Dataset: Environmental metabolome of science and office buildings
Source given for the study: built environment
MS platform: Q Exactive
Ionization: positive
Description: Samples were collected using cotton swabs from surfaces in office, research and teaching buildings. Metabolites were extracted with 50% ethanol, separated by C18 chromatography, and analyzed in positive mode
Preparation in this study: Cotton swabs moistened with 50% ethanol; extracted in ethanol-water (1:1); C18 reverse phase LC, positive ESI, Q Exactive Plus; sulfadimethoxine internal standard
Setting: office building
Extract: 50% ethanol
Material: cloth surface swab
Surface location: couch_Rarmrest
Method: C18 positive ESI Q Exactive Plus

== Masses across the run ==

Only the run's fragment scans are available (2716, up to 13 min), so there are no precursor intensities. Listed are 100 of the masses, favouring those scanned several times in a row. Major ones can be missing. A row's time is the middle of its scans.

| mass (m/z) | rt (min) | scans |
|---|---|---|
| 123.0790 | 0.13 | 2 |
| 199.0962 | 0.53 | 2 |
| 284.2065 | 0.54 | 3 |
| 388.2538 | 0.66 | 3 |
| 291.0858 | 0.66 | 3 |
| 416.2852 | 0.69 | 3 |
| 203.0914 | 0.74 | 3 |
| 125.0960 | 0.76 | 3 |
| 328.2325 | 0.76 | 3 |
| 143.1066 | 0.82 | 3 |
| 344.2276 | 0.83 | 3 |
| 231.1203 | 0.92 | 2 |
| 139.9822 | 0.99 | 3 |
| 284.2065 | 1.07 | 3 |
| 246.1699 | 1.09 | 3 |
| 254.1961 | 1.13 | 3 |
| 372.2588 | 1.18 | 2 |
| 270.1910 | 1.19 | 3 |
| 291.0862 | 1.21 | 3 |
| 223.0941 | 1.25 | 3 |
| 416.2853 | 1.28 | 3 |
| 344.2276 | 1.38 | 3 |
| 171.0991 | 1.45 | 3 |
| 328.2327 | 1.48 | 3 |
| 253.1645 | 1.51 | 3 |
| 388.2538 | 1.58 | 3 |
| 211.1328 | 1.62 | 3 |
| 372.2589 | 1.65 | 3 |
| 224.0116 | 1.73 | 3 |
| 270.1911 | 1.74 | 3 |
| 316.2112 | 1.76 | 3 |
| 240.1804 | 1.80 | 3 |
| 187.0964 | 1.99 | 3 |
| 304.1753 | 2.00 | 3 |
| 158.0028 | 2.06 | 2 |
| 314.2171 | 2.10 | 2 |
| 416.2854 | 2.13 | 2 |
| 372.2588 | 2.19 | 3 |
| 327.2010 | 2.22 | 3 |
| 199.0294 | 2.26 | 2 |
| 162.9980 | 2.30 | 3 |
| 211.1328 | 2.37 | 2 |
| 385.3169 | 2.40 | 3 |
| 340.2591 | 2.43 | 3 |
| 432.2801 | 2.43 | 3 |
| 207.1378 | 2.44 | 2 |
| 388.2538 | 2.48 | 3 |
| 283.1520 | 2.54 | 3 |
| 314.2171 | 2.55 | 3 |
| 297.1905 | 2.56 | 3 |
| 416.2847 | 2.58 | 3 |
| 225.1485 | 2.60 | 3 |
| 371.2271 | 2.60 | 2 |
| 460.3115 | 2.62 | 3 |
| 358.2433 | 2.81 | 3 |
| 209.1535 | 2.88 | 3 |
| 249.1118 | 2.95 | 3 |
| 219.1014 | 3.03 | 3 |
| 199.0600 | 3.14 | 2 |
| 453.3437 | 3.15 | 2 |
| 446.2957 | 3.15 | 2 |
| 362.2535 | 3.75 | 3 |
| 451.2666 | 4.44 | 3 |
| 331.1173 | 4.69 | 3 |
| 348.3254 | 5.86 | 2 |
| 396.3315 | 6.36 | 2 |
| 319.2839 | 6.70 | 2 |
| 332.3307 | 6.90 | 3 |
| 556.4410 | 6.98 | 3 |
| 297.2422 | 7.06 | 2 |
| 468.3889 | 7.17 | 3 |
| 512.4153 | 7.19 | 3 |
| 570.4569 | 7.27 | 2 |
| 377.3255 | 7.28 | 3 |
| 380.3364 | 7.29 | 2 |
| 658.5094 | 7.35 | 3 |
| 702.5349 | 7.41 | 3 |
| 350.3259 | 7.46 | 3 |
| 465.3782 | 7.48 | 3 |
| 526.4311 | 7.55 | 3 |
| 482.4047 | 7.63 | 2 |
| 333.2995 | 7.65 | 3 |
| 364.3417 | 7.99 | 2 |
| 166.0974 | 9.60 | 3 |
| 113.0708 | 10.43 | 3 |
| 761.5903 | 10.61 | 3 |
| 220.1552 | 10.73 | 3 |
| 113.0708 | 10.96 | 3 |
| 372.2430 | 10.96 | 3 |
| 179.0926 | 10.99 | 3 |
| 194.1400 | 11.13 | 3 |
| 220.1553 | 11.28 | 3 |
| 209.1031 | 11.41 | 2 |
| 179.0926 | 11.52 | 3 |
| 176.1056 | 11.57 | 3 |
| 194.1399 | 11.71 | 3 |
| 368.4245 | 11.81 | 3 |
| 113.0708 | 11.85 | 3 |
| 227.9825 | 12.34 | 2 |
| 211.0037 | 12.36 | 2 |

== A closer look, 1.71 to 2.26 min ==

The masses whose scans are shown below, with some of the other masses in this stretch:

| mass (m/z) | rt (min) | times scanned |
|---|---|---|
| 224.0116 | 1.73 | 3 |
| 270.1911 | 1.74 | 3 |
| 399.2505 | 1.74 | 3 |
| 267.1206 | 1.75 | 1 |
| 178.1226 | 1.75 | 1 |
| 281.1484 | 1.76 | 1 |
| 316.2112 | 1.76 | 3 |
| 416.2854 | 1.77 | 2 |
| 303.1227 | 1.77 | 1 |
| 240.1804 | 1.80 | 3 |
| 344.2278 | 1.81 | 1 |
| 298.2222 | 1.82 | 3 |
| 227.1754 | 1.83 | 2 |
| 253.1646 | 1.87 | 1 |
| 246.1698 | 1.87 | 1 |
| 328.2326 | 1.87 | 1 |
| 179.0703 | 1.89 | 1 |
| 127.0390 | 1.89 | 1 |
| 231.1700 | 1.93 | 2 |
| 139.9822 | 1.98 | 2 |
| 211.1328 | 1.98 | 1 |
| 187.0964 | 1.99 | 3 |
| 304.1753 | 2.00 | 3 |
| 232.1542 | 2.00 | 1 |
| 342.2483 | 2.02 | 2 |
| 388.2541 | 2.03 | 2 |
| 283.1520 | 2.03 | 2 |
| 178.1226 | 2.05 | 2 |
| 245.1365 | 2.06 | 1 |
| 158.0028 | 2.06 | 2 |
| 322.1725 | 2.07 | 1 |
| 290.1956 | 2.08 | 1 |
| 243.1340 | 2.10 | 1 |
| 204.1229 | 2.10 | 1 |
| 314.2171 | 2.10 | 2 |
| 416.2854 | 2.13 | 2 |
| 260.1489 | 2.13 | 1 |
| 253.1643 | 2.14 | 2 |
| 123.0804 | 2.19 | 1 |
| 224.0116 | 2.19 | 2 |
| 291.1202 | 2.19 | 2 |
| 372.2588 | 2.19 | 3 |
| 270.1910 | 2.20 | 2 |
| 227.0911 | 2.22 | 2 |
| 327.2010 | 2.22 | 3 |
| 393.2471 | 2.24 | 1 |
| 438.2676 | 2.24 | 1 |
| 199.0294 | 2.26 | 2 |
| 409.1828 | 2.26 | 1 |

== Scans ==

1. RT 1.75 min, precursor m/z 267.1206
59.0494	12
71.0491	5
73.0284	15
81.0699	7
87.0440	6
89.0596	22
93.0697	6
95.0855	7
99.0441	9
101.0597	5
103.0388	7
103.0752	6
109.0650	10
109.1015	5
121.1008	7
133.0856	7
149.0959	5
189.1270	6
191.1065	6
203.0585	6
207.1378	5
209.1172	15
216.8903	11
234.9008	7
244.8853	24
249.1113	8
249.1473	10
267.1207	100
Ion C12H20NaO5+, likely [M+Na]+ of C12H20O5; structure open. A better scan would help confirm this.
Peak assignments: m/z 59.0494 C3H7O+ | m/z 71.0491 C4H7O+ | m/z 73.0284 C3H5O2+ | m/z 81.0699 C6H9+ | m/z 87.0440 C4H7O2+ | m/z 89.0596 C4H9O2+ | m/z 93.0697 C7H9+ | m/z 95.0855 C7H11+ | m/z 99.0441 C5H7O2+ | m/z 101.0597 C5H9O2+ | m/z 103.0388 C4H7O3+ | m/z 103.0752 C5H11O2+ | m/z 109.0650 C7H9O+ | m/z 109.1015 C8H13+ | m/z 121.1008 C9H13+ | m/z 133.0856 C6H13O3+ | m/z 149.0959 C10H13O+ | m/z 191.1065 C12H15O2+ | m/z 209.1172 C12H17O3+ | m/z 267.1207 precursor

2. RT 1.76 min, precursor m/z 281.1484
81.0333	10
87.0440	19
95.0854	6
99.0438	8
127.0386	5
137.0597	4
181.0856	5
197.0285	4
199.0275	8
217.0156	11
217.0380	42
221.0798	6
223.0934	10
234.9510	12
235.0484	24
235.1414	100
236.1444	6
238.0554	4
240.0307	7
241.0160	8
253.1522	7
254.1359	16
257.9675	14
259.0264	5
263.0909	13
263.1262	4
By mass alone: 99.0438 C5H7O2+, 95.0854 C7H11+, 87.0440 C4H7O2+, 81.0333 C5H5O+.

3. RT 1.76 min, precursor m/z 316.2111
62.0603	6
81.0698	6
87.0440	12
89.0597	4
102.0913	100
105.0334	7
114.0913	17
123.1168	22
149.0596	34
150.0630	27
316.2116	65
Ion C16H30NO5+, likely [M+H]+ of C16H29NO5; structure open.
Peak assignments: m/z 62.0603 C2H8NO+ | m/z 81.0698 C6H9+ | m/z 87.0440 C4H7O2+ | m/z 89.0597 C4H9O2+ | m/z 102.0913 C5H12NO+ | m/z 105.0334 C7H5O+ | m/z 114.0913 C6H12NO+ | m/z 123.1168 C9H15+ | m/z 149.0596 C9H9O2+ | m/z 316.2116 precursor
Structure candidates for C16H29NO5 [M+H]+, most likely first: COC(=O)CCC(=O)OCCN1C(C)(C)CC(O)CC1(C)C, p=22% | CC1(C)CC(OC(=O)CCCC(=O)O)CC(C)(C)N1CCO (in silico), p=9% | C=C(CC(=O)OC)OOCCN1C(C)(C)CC(O)CC1(C)C, p=6% | none of these, p=63%

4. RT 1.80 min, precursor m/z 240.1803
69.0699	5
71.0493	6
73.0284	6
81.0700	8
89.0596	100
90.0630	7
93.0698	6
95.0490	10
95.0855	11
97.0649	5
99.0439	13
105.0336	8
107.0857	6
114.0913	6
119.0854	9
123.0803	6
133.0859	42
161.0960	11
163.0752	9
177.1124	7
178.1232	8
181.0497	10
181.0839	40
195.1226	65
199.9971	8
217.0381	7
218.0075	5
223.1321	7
Ion C10H26NO5+, likely [M+NH4]+ of C10H22O5; structure open. A better scan would help confirm this.
Peak assignments: m/z 69.0699 C5H9+ | m/z 71.0493 C4H7O+ | m/z 73.0284 C3H5O2+ | m/z 81.0700 C6H9+ | m/z 89.0596 C4H9O2+ | m/z 93.0698 C7H9+ | m/z 95.0490 C6H7O+ | m/z 95.0855 C7H11+ | m/z 97.0649 C6H9O+ | m/z 99.0439 C5H7O2+ | m/z 107.0857 C8H11+ | m/z 119.0854 C9H11+ | m/z 123.0803 C8H11O+ | m/z 177.1124 C8H17O4+ | m/z 195.1226 C8H19O5+

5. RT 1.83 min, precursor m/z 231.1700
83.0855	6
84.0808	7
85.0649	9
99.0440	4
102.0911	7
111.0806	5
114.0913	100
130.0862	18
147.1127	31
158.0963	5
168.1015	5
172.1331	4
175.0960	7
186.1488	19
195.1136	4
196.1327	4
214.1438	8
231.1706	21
Ion C11H23N2O3+, likely [M+H]+ of C11H22N2O3; structure open.
Peak assignments: m/z 83.0855 C6H11+ | m/z 84.0808 C5H10N+ | m/z 85.0649 C5H9O+ | m/z 99.0440 C5H7O2+ | m/z 102.0911 C5H12NO+ | m/z 111.0806 C7H11O+ | m/z 114.0913 C6H12NO+ | m/z 130.0862 C6H12NO2+ | m/z 147.1127 C6H15N2O2+ | m/z 168.1015 C9H14NO2+ | m/z 172.1331 C9H18NO2+ | m/z 186.1488 C10H20NO2+ | m/z 196.1327 C11H18NO2+ | m/z 214.1438 C11H20NO3+ | m/z 231.1706 precursor

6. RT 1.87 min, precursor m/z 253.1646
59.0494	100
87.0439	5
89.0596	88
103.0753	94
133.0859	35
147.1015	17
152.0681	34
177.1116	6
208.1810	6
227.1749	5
Tentative: 2,5,8,11,14-Pentaoxahexadecan-16-ol (C11H24O6, [M+H]+), COCCOCCOCCOCCOCCO, or a close isomer.
Peak assignments: m/z 59.0494 C3H7O+ | m/z 87.0439 C4H7O2+ | m/z 89.0596 C4H9O2+ | m/z 103.0753 C5H11O2+ | m/z 133.0859 C6H13O3+ | m/z 147.1015 C7H15O3+ | m/z 177.1116 C8H17O4+

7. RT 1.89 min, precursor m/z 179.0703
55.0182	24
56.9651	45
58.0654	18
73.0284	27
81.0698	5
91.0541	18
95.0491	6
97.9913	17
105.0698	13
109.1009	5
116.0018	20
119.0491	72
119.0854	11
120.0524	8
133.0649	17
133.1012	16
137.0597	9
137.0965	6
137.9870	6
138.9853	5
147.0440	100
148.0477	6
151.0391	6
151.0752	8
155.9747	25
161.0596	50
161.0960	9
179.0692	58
Ion C10H11O3+, likely [M+H]+ of C10H10O3; structure open.
Peak assignments: m/z 55.0182 C3H3O+ | m/z 73.0284 C3H5O2+ | m/z 81.0698 C6H9+ | m/z 91.0541 C7H7+ | m/z 95.0491 C6H7O+ | m/z 105.0698 C8H9+ | m/z 119.0491 C8H7O+ | m/z 133.0649 C9H9O+ | m/z 137.0597 C8H9O2+ | m/z 147.0440 C9H7O2+ | m/z 151.0391 C8H7O3+ | m/z 151.0752 C9H11O2+ | m/z 161.0596 C10H9O2+ | m/z 179.0692 precursor
Structure candidates for C10H10O3 [M+H]+, most likely first: Coniferyl aldehyde, COc1cc(C=CC=O)ccc1O, p=16% | 3-(3-hydroxy-4-methoxyphenyl)prop-2-enal, COc1ccc(C=CC=O)cc1O, p=5% | Methyl 4-hydroxycinnamate, COC(=O)C=Cc1ccc(O)cc1, p=5% | none of these, p=74%

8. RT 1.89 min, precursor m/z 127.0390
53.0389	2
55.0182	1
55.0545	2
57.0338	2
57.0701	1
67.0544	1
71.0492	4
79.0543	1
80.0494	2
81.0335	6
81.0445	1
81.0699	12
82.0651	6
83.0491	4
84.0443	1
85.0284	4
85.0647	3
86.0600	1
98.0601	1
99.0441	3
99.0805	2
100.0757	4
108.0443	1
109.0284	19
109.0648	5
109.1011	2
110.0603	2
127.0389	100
Ion formula C6H7O3+; adduct and structure open.
Peak assignments: m/z 53.0389 C4H5+ | m/z 55.0182 C3H3O+ | m/z 55.0545 C4H7+ | m/z 57.0338 C3H5O+ | m/z 71.0492 C4H7O+ | m/z 81.0335 C5H5O+ | m/z 83.0491 C5H7O+ | m/z 85.0284 C4H5O2+ | m/z 99.0441 C5H7O2+ | m/z 109.0284 C6H5O2+ | m/z 127.0389 precursor

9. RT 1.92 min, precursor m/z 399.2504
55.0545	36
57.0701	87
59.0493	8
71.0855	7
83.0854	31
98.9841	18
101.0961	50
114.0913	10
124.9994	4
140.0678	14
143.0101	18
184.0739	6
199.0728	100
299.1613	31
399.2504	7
[M+H]+ of C18H39O7P: Tri(butoxyethyl)phosphate, CCCCOCCOP(=O)(OCCOCCCC)OCCOCCCC, or an isomer much like it.
Peak assignments: m/z 55.0545 C4H7+ | m/z 57.0701 C4H9+ | m/z 59.0493 C3H7O+ | m/z 71.0855 C5H11+ | m/z 83.0854 C6H11+ | m/z 98.9841 H4O4P+ | m/z 101.0961 C6H13O+ | m/z 124.9994 C2H6O4P+ | m/z 143.0101 C2H8O5P+ | m/z 199.0728 C6H16O5P+ | m/z 299.1613 C12H28O6P+ | m/z 399.2504 precursor
Structure candidates for C18H39O7P [M+H]+, most likely first: Tri(butoxyethyl)phosphate, CCCCOCCOP(=O)(OCCOCCCC)OCCOCCCC, p=48% | none of these, p=52%

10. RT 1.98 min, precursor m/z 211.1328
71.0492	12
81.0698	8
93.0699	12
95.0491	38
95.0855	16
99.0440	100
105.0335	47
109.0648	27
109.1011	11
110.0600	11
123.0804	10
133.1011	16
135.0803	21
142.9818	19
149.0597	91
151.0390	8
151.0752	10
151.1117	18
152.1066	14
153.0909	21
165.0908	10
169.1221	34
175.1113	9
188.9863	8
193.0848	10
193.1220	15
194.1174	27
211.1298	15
Ion C12H19O3+, likely [M+H]+ of C12H18O3; structure open.
Peak assignments: m/z 71.0492 C4H7O+ | m/z 81.0698 C6H9+ | m/z 93.0699 C7H9+ | m/z 95.0491 C6H7O+ | m/z 95.0855 C7H11+ | m/z 99.0440 C5H7O2+ | m/z 105.0335 C7H5O+ | m/z 109.0648 C7H9O+ | m/z 109.1011 C8H13+ | m/z 123.0804 C8H11O+ | m/z 133.1011 C10H13+ | m/z 135.0803 C9H11O+ | m/z 149.0597 C9H9O2+ | m/z 151.0752 C9H11O2+ | m/z 151.1117 C10H15O+ | m/z 153.0909 C9H13O2+ | m/z 165.0908 C10H13O2+ | m/z 169.1221 C10H17O2+ | m/z 175.1113 C12H15O+ | m/z 193.1220 C12H17O2+

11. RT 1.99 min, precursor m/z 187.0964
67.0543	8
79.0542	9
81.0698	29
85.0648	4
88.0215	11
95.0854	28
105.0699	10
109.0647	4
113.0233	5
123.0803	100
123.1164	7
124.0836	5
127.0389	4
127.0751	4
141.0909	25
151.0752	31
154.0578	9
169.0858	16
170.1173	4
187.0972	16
Ion C9H15O4+, likely [M+H]+ of C9H14O4; structure open.
Peak assignments: m/z 67.0543 C5H7+ | m/z 79.0542 C6H7+ | m/z 81.0698 C6H9+ | m/z 85.0648 C5H9O+ | m/z 95.0854 C7H11+ | m/z 105.0699 C8H9+ | m/z 109.0647 C7H9O+ | m/z 113.0233 C5H5O3+ | m/z 123.0803 C8H11O+ | m/z 127.0389 C6H7O3+ | m/z 127.0751 C7H11O2+ | m/z 141.0909 C8H13O2+ | m/z 151.0752 C9H11O2+ | m/z 169.0858 C9H13O3+ | m/z 187.0972 precursor

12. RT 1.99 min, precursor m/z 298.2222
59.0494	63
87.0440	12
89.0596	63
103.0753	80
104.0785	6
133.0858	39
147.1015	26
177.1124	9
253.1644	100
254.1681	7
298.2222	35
Ion C13H32NO6+, likely [M+NH4]+ of C13H28O6; structure open.
Peak assignments: m/z 59.0494 C3H7O+ | m/z 87.0440 C4H7O2+ | m/z 89.0596 C4H9O2+ | m/z 103.0753 C5H11O2+ | m/z 133.0858 C6H13O3+ | m/z 147.1015 C7H15O3+ | m/z 253.1644 C11H25O6+ | m/z 298.2222 precursor

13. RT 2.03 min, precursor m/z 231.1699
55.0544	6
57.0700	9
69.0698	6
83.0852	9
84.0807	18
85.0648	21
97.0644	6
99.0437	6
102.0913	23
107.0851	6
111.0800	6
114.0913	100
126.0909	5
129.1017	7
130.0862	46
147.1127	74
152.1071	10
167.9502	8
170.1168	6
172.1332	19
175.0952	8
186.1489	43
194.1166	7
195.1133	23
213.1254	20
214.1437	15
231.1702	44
Ion C11H23N2O3+, likely [M+H]+ of C11H22N2O3; structure open.
Peak assignments: m/z 55.0544 C4H7+ | m/z 57.0700 C4H9+ | m/z 69.0698 C5H9+ | m/z 83.0852 C6H11+ | m/z 84.0807 C5H10N+ | m/z 85.0648 C5H9O+ | m/z 97.0644 C6H9O+ | m/z 99.0437 C5H7O2+ | m/z 102.0913 C5H12NO+ | m/z 107.0851 C8H11+ | m/z 111.0800 C7H11O+ | m/z 114.0913 C6H12NO+ | m/z 126.0909 C7H12NO+ | m/z 129.1017 C6H13N2O+ | m/z 130.0862 C6H12NO2+ | m/z 147.1127 C6H15N2O2+ | m/z 152.1071 C9H14NO+ | m/z 170.1168 C9H16NO2+ | m/z 172.1332 C9H18NO2+ | m/z 186.1489 C10H20NO2+ | m/z 214.1437 C11H20NO3+ | m/z 231.1702 precursor

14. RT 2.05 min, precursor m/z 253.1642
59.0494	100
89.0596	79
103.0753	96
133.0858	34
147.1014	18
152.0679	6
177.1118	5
Putatively 2,5,8,11,14-Pentaoxahexadecan-16-ol (C11H24O6, [M+H]+): COCCOCCOCCOCCOCCO.
Peak assignments: m/z 59.0494 C3H7O+ | m/z 89.0596 C4H9O2+ | m/z 103.0753 C5H11O2+ from *CCOCCOC | m/z 133.0858 C6H13O3+ | m/z 147.1014 C7H15O3+ from *CCOCCOCCOC | m/z 177.1118 C8H17O4+

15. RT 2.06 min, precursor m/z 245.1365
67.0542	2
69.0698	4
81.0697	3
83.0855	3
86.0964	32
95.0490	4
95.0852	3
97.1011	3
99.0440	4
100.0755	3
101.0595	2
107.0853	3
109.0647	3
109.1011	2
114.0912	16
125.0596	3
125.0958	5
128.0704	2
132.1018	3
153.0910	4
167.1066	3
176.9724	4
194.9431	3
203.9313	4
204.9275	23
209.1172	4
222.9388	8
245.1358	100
By mass alone: 153.0910 C9H13O2+, 125.0958 C8H13O+, 125.0596 C7H9O2+, 114.0912 C6H12NO+, 109.1011 C8H13+, 109.0647 C7H9O+, 107.0853 C8H11+, 101.0595 C5H9O2+, 100.0755 C5H10NO+, 99.0440 C5H7O2+, 97.1011 C7H13+, 95.0852 C7H11+, 95.0490 C6H7O+, 86.0964 C5H12N+, 83.0855 C6H11+, 81.0697 C6H9+, 69.0698 C5H9+, 67.0542 C5H7+. Possible markers: 86.0964 (leucine or isoleucine immonium).

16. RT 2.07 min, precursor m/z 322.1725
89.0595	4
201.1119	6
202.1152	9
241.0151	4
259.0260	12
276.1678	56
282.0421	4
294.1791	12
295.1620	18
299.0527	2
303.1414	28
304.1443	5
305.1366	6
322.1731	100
Ion formula C14H25N3NaO4+; adduct and structure open.
Peak assignments: m/z 201.1119 C10H17O4+ | m/z 202.1152 C6H17N3NaO3+ | m/z 276.1678 C13H23N3NaO2+ | m/z 294.1791 C13H25N3NaO3+ | m/z 295.1620 C13H24N2NaO4+ | m/z 322.1731 precursor

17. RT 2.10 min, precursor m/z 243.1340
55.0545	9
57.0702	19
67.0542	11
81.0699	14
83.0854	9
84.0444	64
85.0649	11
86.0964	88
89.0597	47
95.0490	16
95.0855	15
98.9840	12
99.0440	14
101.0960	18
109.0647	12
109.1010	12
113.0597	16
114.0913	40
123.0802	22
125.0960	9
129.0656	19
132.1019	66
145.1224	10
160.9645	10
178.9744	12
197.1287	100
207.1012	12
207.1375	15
Ion C11H19N2O4+, likely [M+H]+ of C11H18N2O4; structure open.
Peak assignments: m/z 55.0545 C4H7+ | m/z 57.0702 C4H9+ | m/z 67.0542 C5H7+ | m/z 81.0699 C6H9+ | m/z 83.0854 C6H11+ | m/z 84.0444 C4H6NO+ | m/z 85.0649 C5H9O+ | m/z 86.0964 C5H12N+ | m/z 89.0597 C4H9O2+ | m/z 95.0490 C6H7O+ | m/z 95.0855 C7H11+ | m/z 99.0440 C5H7O2+ | m/z 101.0960 C6H13O+ | m/z 109.0647 C7H9O+ | m/z 109.1010 C8H13+ | m/z 113.0597 C6H9O2+ | m/z 114.0913 C6H12NO+ | m/z 123.0802 C8H11O+ | m/z 125.0960 C8H13O+ | m/z 129.0656 C5H9N2O2+ | m/z 132.1019 C6H14NO2+ | m/z 145.1224 C8H17O2+ | m/z 197.1287 C10H17N2O2+
Structure candidates for C11H18N2O4 [M+H]+, most likely first: Pyroglutamylleucine, CC(C)CC(NC(=O)C1CCC(=O)N1)C(=O)O, p=13% | CC(C)CC1NC(=O)C(CCC(=O)O)NC1=O, p=3% | none of these, p=84%

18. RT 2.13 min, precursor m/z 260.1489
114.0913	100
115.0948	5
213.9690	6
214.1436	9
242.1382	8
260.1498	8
[M+H]+ of C12H21NO5; best candidate, uncertain: 6-(5-carboxypentylamino)-6-oxohexanoic acid, O=C(O)CCCCCNC(=O)CCCCC(=O)O.
Peak assignments: m/z 114.0913 C6H12NO+ | m/z 214.1436 C11H20NO3+ | m/z 242.1382 C12H20NO4+ | m/z 260.1498 precursor
Structure candidates for C12H21NO5 [M+H]+, most likely first: 6-(5-carboxypentylamino)-6-oxohexanoic acid, O=C(O)CCCCCNC(=O)CCCCC(=O)O, p=57% | 6-(6-aminohexanoyloxy)-6-oxohexanoic acid, NCCCCCC(=O)OC(=O)CCCCC(=O)O, p=4% | none of these, p=39%

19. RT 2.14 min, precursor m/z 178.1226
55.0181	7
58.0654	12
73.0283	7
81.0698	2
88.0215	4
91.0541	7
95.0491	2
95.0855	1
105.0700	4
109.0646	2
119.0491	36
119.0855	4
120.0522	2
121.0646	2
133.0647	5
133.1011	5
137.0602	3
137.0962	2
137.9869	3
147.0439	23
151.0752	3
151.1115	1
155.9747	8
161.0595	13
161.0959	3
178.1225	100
Ion formula C11H16NO+; adduct and structure open.
Peak assignments: m/z 55.0181 C3H3O+ | m/z 58.0654 C3H8N+ | m/z 81.0698 C6H9+ | m/z 91.0541 C7H7+ | m/z 95.0491 C6H7O+ | m/z 95.0855 C7H11+ | m/z 105.0700 C8H9+ | m/z 109.0646 C7H9O+ | m/z 119.0491 C8H7O+ | m/z 119.0855 C9H11+ | m/z 121.0646 C8H9O+ | m/z 133.0647 C9H9O+ | m/z 133.1011 C10H13+ | m/z 137.0962 C9H13O+ | m/z 151.1115 C10H15O+ | m/z 161.0959 C11H13O+ | m/z 178.1225 precursor
Structure candidates for C11H16NO [M]+, most likely first: trimethyl(phenacyl)azanium, C[N+](C)(C)CC(=O)c1ccccc1, p=33% | none of these, p=67%

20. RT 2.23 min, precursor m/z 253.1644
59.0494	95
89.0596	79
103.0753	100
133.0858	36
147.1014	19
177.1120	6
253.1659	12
[M+H]+, C11H24O6, COCCOCCOCCOCCOCCO, 2,5,8,11,14-Pentaoxahexadecan-16-ol [level 2].
Peak assignments: m/z 59.0494 C3H7O+ | m/z 89.0596 C4H9O2+ | m/z 103.0753 C5H11O2+ from *CCOCCOC | m/z 133.0858 C6H13O3+ | m/z 147.1014 C7H15O3+ from *CCOCCOCCOC | m/z 177.1120 C8H17O4+ | m/z 253.1659 precursor

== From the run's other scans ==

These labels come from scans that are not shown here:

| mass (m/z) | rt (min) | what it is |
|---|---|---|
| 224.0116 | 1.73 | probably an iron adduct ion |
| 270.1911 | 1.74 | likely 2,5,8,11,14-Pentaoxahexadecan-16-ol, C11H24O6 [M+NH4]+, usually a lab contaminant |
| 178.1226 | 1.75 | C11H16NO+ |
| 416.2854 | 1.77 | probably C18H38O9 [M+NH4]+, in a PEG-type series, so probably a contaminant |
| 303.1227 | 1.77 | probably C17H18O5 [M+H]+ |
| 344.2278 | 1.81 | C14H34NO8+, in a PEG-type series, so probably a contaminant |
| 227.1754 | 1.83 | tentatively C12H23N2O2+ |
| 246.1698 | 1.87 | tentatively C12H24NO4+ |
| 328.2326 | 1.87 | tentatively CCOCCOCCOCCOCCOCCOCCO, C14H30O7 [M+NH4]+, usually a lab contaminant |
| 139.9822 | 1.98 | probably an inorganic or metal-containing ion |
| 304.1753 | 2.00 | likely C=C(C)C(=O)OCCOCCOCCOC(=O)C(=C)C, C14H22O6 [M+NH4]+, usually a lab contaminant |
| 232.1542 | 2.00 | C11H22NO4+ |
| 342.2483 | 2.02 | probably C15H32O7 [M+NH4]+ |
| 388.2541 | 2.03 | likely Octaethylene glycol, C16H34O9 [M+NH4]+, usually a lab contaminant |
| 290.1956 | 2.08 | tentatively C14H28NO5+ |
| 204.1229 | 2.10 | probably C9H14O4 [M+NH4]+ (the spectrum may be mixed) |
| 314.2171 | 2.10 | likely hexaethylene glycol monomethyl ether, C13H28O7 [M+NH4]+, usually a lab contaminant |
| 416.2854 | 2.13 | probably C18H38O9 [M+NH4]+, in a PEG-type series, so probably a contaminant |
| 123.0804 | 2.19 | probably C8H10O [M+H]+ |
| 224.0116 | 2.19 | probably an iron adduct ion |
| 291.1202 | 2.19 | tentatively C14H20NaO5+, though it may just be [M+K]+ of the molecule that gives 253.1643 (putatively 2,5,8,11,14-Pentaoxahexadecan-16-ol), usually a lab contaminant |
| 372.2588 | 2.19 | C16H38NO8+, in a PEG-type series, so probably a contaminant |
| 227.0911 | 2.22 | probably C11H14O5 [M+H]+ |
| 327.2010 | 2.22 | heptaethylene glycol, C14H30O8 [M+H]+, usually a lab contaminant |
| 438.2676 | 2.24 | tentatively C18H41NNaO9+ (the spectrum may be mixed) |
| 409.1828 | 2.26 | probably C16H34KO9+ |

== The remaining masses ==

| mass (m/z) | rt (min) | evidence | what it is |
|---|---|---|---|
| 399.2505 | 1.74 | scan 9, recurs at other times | Tri(butoxyethyl)phosphate or an isomer, C18H39O7P [M+H]+, usually a lab contaminant (perhaps background, or a peak's tail) |
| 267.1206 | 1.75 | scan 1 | probably C12H20O5 [M+Na]+ |
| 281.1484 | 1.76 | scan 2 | unknown |
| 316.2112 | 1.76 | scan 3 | probably C16H29NO5 [M+H]+ |
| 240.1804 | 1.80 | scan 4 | probably C10H22O5 [M+NH4]+ |
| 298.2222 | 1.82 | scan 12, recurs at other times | probably C13H28O6 [M+NH4]+ (perhaps background, or a peak's tail) |
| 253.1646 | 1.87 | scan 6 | tentatively 2,5,8,11,14-Pentaoxahexadecan-16-ol or an isomer, C11H24O6 [M+H]+, usually a lab contaminant |
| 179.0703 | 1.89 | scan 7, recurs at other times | probably C10H10O3 [M+H]+ (perhaps background, or a peak's tail) |
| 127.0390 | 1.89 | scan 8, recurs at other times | C6H7O3+ (perhaps background, or a peak's tail) |
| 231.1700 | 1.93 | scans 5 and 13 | probably C11H22N2O3 [M+H]+ |
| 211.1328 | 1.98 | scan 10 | probably C12H18O3 [M+H]+ |
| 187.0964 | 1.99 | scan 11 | probably C9H14O4 [M+H]+ |
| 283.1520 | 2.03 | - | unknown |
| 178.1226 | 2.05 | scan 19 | C11H16NO+ |
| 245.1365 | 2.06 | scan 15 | unknown |
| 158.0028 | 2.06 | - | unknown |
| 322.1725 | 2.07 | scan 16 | C14H25N3NaO4+ |
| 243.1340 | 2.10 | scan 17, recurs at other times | probably C11H18N2O4 [M+H]+ (perhaps background, or a peak's tail) |
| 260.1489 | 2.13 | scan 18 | tentatively 6-(5-carboxypentylamino)-6-oxohexanoic acid, C12H21NO5 [M+H]+, usually a lab contaminant |
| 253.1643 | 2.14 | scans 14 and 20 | putatively 2,5,8,11,14-Pentaoxahexadecan-16-ol, C11H24O6 [M+H]+, usually a lab contaminant |
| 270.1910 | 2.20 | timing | probably [M+NH4]+ of the molecule that gives 253.1643 (putatively 2,5,8,11,14-Pentaoxahexadecan-16-ol), usually a lab contaminant |
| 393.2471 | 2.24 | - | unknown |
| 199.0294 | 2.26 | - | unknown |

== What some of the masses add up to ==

- At 2.14 min, 2 masses probably come from one molecule, putatively 2,5,8,11,14-Pentaoxahexadecan-16-ol (C11H24O6), usually a lab contaminant: 253.1643 [M+H]+ and 270.1910 [M+NH4]+.